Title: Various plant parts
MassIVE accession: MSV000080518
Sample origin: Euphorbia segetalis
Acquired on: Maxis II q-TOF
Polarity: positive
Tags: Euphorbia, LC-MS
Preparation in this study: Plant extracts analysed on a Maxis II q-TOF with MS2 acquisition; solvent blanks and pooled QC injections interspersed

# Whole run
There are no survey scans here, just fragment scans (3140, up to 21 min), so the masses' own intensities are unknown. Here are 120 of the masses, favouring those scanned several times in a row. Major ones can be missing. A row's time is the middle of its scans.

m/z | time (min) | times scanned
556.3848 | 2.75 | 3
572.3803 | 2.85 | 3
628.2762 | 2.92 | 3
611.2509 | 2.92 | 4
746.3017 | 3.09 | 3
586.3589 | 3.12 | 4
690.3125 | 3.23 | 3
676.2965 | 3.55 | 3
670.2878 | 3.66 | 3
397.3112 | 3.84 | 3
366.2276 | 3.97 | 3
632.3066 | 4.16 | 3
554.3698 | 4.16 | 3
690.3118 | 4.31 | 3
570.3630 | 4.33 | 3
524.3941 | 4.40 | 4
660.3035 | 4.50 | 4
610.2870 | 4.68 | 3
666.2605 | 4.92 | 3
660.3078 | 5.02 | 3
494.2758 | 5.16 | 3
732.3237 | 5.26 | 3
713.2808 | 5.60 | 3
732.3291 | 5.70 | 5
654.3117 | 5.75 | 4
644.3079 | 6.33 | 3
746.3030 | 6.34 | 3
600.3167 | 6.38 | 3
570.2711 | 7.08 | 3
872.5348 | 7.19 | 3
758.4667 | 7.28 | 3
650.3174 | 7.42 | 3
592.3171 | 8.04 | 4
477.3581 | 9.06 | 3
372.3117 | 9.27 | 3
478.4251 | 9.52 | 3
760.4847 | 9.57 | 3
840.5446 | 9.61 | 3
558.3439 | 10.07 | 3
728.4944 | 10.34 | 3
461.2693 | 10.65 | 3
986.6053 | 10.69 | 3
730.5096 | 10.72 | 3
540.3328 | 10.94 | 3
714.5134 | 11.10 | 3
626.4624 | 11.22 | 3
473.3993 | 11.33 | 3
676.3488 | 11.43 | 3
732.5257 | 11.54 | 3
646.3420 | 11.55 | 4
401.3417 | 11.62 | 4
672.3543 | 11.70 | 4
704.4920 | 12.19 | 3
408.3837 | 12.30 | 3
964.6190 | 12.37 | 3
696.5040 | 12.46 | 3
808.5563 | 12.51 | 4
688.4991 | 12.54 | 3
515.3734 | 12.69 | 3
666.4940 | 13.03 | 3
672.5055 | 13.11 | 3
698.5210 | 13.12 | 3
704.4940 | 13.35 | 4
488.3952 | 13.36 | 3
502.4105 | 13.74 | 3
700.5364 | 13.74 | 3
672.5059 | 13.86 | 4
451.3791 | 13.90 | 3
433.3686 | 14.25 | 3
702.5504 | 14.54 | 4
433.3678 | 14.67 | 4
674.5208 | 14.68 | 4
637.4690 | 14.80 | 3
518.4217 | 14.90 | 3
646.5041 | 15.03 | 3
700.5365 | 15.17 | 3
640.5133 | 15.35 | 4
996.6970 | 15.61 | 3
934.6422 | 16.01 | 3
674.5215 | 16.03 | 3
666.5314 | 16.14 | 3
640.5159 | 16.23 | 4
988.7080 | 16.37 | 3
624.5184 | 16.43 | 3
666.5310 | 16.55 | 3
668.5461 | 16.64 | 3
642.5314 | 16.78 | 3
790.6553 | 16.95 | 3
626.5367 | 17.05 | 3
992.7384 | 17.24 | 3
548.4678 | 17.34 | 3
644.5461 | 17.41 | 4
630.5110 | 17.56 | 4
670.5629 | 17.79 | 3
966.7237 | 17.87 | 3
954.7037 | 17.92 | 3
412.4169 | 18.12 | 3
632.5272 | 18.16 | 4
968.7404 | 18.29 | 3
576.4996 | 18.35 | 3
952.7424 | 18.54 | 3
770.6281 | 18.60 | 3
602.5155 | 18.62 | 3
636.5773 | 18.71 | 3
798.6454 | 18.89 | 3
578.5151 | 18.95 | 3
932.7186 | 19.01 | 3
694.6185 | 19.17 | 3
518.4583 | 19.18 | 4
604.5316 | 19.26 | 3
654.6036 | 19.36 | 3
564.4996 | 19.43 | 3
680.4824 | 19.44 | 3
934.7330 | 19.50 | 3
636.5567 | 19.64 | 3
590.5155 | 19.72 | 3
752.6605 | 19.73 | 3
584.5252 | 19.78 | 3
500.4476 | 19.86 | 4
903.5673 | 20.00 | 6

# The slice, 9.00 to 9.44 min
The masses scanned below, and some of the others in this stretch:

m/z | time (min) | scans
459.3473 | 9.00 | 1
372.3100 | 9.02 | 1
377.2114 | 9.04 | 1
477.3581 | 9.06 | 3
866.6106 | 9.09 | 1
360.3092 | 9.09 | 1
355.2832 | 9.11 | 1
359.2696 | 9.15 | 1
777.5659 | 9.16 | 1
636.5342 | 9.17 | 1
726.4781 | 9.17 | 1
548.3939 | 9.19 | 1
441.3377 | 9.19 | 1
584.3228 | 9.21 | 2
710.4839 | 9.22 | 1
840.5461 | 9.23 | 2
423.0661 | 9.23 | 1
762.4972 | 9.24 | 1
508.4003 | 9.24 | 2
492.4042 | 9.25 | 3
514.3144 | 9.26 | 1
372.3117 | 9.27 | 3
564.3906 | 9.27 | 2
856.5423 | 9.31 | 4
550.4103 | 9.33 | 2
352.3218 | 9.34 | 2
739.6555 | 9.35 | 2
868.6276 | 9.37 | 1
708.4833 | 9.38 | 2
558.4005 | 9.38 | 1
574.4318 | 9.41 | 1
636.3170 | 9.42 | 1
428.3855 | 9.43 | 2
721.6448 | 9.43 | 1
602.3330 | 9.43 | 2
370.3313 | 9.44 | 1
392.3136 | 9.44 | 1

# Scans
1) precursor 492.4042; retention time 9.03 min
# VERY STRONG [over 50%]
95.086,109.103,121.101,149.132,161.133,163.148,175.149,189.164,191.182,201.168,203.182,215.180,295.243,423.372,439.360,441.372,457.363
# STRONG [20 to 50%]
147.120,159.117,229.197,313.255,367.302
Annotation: Tentative composition C30H54NO4+.

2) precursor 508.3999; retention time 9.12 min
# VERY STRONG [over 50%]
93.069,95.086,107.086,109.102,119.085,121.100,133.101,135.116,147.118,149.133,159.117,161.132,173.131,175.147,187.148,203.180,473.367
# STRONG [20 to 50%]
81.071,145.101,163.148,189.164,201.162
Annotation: C30H54NO5+; most likely C30H50O5 as [M+NH4]+. No structure assigned.
Annotated peaks:
- m/z 187.148 C14H19+
- m/z 175.147 C13H19+
- m/z 173.131 C13H17+
- m/z 163.148 C12H19+
- m/z 161.132 C12H17+
- m/z 159.117 C12H15+
- m/z 145.101 C11H13+
- m/z 135.116 C10H15+
- m/z 119.085 C9H11+
- m/z 107.086 C8H11+
- m/z 95.086 C7H11+
- m/z 93.069 C7H9+

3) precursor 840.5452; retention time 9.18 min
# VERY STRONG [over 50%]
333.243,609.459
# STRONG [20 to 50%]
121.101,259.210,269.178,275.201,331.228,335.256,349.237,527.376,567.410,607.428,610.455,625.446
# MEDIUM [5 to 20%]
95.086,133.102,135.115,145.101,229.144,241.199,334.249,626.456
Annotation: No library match. No formula scored well. Low-mass fragments fit 145.101 C11H13+.

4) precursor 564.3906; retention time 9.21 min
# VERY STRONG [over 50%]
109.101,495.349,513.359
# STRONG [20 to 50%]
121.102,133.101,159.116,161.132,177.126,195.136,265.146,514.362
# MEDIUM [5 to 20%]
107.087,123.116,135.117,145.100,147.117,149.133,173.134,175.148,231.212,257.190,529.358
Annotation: Tentative composition C32H54NO7+.

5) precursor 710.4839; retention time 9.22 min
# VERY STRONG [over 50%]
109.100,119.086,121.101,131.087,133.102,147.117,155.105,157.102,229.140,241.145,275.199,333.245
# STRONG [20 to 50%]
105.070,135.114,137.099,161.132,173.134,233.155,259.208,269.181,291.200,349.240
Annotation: Tentative composition C39H68NO10+.

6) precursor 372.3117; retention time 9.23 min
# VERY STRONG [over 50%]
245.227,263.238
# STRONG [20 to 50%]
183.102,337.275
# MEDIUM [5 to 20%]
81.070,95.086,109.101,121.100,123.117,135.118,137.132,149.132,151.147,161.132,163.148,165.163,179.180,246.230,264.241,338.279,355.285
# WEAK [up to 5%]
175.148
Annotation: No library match. No formula scored well. Low-mass fragments fit 165.163 C12H21+, 163.148 C12H19+, 161.132 C12H17+, 149.132 C11H17+, 137.132 C10H17+, 123.117 C9H15+, 109.101 C8H13+, 95.086 C7H11+, 81.070 C6H9+.

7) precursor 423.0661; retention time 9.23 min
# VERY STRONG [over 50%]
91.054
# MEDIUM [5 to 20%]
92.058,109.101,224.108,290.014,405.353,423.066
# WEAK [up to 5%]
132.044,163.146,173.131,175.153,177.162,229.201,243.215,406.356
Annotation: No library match. Candidate ion formulas, none certain: C23H17Cl2N2O2+ 0.20. Low-mass fragments fit 109.101 C8H13+, 91.054 C7H7+.

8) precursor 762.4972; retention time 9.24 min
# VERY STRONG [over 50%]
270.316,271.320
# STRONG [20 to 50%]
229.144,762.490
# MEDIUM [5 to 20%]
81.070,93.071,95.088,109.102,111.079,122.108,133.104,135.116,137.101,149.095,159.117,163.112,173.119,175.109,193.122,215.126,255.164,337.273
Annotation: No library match. No formula scored well. Low-mass fragments fit 159.117 C12H15+, 135.116 C10H15+, 81.070 C6H9+.

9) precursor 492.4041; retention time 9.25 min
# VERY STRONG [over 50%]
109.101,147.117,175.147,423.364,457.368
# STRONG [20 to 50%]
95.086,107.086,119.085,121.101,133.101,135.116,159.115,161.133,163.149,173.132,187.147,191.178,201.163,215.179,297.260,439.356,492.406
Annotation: C30H54NO4+; most likely C30H50O4 as [M+NH4]+. No structure assigned.
Annotated peaks:
- m/z 492.406 C30H54NO4+ precursor
- m/z 457.368 C30H49O3+ loss of H2O + NH3
- m/z 439.356 C30H47O2+ loss of 2 H2O + NH3
- m/z 215.179 C16H23+
- m/z 201.163 C15H21+
- m/z 187.147 C14H19+
- m/z 175.147 C13H19+
- m/z 173.132 C13H17+
- m/z 163.149 C12H19+
- m/z 147.117 C11H15+
- m/z 135.116 C10H15+
- m/z 119.085 C9H11+
- m/z 109.101 C8H13+
- m/z 95.086 C7H11+

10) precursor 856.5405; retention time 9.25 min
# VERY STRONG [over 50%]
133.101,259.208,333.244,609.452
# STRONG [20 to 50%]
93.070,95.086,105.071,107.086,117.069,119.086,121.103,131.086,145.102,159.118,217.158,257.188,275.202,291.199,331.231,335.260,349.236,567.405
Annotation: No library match. No formula scored well. Low-mass fragments fit 119.086 C9H11+, 117.069 C9H9+, 107.086 C8H11+, 95.086 C7H11+, 93.070 C7H9+.

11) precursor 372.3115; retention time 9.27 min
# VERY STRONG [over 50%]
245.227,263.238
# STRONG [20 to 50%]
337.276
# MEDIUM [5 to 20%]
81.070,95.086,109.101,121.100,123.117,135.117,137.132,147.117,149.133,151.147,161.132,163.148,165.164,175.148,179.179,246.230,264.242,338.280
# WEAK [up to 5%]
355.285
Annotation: Composition C21H42NO4+; not identified further.

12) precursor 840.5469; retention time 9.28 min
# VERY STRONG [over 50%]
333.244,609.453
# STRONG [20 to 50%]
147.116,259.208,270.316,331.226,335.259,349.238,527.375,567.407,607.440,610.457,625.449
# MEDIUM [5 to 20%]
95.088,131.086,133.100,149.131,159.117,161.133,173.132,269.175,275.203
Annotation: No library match. No formula scored well. Low-mass fragments fit 173.132 C13H17+, 161.133 C12H17+, 149.131 C11H17+, 147.116 C11H15+.

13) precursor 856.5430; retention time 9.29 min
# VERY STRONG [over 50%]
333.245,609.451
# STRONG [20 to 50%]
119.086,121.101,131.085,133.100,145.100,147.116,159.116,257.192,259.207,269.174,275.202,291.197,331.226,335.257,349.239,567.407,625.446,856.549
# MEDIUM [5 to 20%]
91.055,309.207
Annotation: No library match. No formula scored well. Low-mass fragments fit 159.116 C12H15+, 147.116 C11H15+, 145.100 C11H13+, 131.085 C10H11+, 119.086 C9H11+.

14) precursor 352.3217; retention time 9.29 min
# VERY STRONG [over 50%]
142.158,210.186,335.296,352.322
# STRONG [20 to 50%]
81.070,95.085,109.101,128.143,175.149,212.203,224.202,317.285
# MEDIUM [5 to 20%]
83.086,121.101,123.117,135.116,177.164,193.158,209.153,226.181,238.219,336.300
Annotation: C22H42NO2+; most likely C22H41NO2 as [M+H]+. No structure assigned.
Annotated peaks:
- m/z 352.322 C22H42NO2+ precursor
- m/z 226.181 C13H24NO2+ loss of C9H18
- m/z 210.186 C13H24NO+ loss of C9H18O
- m/z 209.153 C13H21O2+ loss of C9H21N
- m/z 193.158 C13H21O+ loss of C9H21NO
- m/z 177.164 C13H21+ loss of C9H21NO2
- m/z 142.158 C9H20N+
- m/z 135.116 C10H15+
- m/z 128.143 C8H18N+
- m/z 123.117 C9H15+
- m/z 109.101 C8H13+
- m/z 95.085 C7H11+
- m/z 83.086 C6H11+
- m/z 81.070 C6H9+

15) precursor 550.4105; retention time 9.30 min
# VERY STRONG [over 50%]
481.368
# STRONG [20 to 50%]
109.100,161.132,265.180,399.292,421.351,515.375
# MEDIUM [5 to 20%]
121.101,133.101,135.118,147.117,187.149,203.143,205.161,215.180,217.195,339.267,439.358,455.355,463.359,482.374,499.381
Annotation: C32H56NO6+; most likely C32H52O6 as [M+NH4]+. No structure assigned.

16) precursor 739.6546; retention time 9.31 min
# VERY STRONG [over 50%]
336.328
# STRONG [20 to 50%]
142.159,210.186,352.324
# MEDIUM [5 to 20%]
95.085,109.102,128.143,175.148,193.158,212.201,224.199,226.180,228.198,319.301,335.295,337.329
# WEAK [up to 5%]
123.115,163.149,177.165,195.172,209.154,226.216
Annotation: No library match. No formula scored well. Low-mass fragments fit 142.159 C9H20N+, 128.143 C8H18N+, 109.102 C8H13+, 95.085 C7H11+.

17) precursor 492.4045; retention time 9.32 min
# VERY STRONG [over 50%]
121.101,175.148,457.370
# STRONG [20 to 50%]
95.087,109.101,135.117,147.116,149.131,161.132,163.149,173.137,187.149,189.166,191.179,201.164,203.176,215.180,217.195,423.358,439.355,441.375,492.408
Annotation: Tentative composition C30H54NO4+.

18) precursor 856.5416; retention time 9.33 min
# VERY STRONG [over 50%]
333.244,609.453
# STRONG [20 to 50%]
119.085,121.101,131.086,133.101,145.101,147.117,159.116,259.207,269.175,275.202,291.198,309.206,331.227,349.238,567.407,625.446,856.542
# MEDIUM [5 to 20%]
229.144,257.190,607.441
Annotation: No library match. No formula scored well. Low-mass fragments fit 159.116 C12H15+, 147.117 C11H15+, 145.101 C11H13+, 131.086 C10H11+, 119.085 C9H11+.

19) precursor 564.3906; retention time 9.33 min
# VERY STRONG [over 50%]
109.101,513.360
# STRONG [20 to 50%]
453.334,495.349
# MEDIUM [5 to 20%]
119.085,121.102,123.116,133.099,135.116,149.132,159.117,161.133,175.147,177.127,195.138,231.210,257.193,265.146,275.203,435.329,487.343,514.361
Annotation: Tentative composition C32H54NO7+.

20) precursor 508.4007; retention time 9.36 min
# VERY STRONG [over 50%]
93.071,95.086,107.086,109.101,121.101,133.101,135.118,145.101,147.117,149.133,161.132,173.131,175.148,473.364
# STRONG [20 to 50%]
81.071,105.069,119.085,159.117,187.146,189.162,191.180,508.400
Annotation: C30H54NO5+; most likely C30H50O5 as [M+NH4]+. No structure assigned.
Annotated peaks:
- m/z 508.400 C30H54NO5+ precursor
- m/z 191.180 C14H23+
- m/z 175.148 C13H19+
- m/z 173.131 C13H17+
- m/z 161.132 C12H17+
- m/z 159.117 C12H15+
- m/z 147.117 C11H15+
- m/z 145.101 C11H13+
- m/z 119.085 C9H11+
- m/z 109.101 C8H13+
- m/z 107.086 C8H11+
- m/z 105.069 C8H9+
- m/z 95.086 C7H11+

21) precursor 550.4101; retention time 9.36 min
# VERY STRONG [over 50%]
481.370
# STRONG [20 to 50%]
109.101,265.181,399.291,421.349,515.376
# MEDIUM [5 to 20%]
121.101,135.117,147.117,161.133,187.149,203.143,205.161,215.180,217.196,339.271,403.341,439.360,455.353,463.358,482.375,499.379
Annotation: Composition C32H56NO6+; not identified further. A better scan would help confirm this.

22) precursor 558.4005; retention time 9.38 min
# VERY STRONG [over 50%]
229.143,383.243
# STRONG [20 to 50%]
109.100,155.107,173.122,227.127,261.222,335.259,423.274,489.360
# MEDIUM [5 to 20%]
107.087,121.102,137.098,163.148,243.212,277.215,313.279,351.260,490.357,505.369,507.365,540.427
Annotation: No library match. No formula scored well. Low-mass fragments fit 163.148 C12H19+, 109.100 C8H13+.

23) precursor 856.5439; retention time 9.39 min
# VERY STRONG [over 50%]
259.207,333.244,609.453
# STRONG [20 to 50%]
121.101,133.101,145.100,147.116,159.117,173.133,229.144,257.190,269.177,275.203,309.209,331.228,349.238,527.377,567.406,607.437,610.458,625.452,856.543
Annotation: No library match. No formula scored well. Low-mass fragments fit 173.133 C13H17+, 159.117 C12H15+, 147.116 C11H15+, 145.100 C11H13+.

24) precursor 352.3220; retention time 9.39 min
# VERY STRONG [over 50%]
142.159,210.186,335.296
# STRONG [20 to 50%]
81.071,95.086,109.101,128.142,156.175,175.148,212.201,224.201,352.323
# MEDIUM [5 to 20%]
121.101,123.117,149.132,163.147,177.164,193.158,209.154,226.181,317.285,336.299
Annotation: Composition C22H42NO2+; not identified further.
Annotated peaks:
- m/z 352.323 C22H42NO2+ precursor
- m/z 224.201 C14H26NO+ loss of C8H16O
- m/z 212.201 C13H26NO+ loss of C9H16O
- m/z 209.154 C13H21O2+ loss of C9H21N
- m/z 193.158 C13H21O+ loss of C9H21NO
- m/z 177.164 C13H21+ loss of C9H21NO2
- m/z 175.148 C13H19+
- m/z 163.147 C12H19+ loss of C10H23NO2
- m/z 156.175 C10H22N+ loss of C12H20O2
- m/z 149.132 C11H17+
- m/z 142.159 C9H20N+
- m/z 128.142 C8H18N+
- m/z 123.117 C9H15+
- m/z 109.101 C8H13+
- m/z 95.086 C7H11+
- m/z 81.071 C6H9+

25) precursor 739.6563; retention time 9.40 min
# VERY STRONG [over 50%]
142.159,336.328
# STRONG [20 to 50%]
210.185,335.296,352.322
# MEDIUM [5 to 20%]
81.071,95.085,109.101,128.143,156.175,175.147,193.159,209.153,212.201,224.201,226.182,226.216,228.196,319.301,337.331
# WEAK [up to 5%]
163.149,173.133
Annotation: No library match. No formula scored well. Low-mass fragments fit 156.175 C10H22N+, 142.159 C9H20N+, 128.143 C8H18N+, 109.101 C8H13+, 95.085 C7H11+.

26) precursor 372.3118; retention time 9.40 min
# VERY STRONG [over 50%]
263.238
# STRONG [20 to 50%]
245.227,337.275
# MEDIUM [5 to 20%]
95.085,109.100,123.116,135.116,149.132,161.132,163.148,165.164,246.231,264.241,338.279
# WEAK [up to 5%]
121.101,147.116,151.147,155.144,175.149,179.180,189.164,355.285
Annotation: Tentative composition C21H42NO4+. Another ion of the same compound would help confirm this.

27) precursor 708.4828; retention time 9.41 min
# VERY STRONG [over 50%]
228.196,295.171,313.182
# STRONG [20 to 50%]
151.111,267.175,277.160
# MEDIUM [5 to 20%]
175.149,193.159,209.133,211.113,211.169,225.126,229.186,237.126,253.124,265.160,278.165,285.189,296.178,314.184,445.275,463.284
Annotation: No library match. No formula scored well. Low-mass fragments fit 151.111 C10H15O+.

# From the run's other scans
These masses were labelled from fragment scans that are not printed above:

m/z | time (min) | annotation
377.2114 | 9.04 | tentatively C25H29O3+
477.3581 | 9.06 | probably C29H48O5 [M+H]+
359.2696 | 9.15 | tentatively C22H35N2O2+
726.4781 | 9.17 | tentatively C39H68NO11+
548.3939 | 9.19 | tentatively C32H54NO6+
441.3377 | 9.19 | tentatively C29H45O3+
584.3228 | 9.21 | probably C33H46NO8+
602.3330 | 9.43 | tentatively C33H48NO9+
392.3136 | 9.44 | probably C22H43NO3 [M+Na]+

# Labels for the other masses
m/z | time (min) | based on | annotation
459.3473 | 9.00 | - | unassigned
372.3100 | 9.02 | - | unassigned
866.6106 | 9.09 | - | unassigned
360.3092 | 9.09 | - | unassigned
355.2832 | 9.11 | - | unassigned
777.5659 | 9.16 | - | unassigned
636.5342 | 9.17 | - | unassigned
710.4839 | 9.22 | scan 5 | tentatively C39H68NO10+
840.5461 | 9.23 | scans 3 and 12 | unassigned
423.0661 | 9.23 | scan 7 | unassigned
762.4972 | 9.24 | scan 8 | unassigned
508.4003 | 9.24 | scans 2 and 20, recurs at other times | probably C30H50O5 [M+NH4]+ (perhaps background, or a peak's tail)
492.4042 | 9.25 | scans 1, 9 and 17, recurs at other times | probably C30H50O4 [M+NH4]+ (perhaps background, or a peak's tail)
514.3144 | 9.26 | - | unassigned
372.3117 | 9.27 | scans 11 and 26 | probably C21H42NO4+
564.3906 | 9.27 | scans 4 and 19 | tentatively C32H54NO7+
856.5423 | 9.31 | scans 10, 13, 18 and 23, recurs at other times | unassigned (perhaps background, or a peak's tail)
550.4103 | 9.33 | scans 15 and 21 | probably C32H52O6 [M+NH4]+
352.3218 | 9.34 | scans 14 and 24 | probably C22H41NO2 [M+H]+
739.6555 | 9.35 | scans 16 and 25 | unassigned
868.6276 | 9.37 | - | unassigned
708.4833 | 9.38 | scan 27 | unassigned
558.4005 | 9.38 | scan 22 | unassigned
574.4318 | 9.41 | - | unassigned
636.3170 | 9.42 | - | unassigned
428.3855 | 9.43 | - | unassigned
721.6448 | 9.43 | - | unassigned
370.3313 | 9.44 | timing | probably [M+H]+ of the molecule that gives 392.3136 (C22H43NO3)

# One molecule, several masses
- At 9.44 min, 2 masses probably come from one molecule, C22H43NO3: 392.3136 [M+Na]+ and 370.3313 [M+H]+.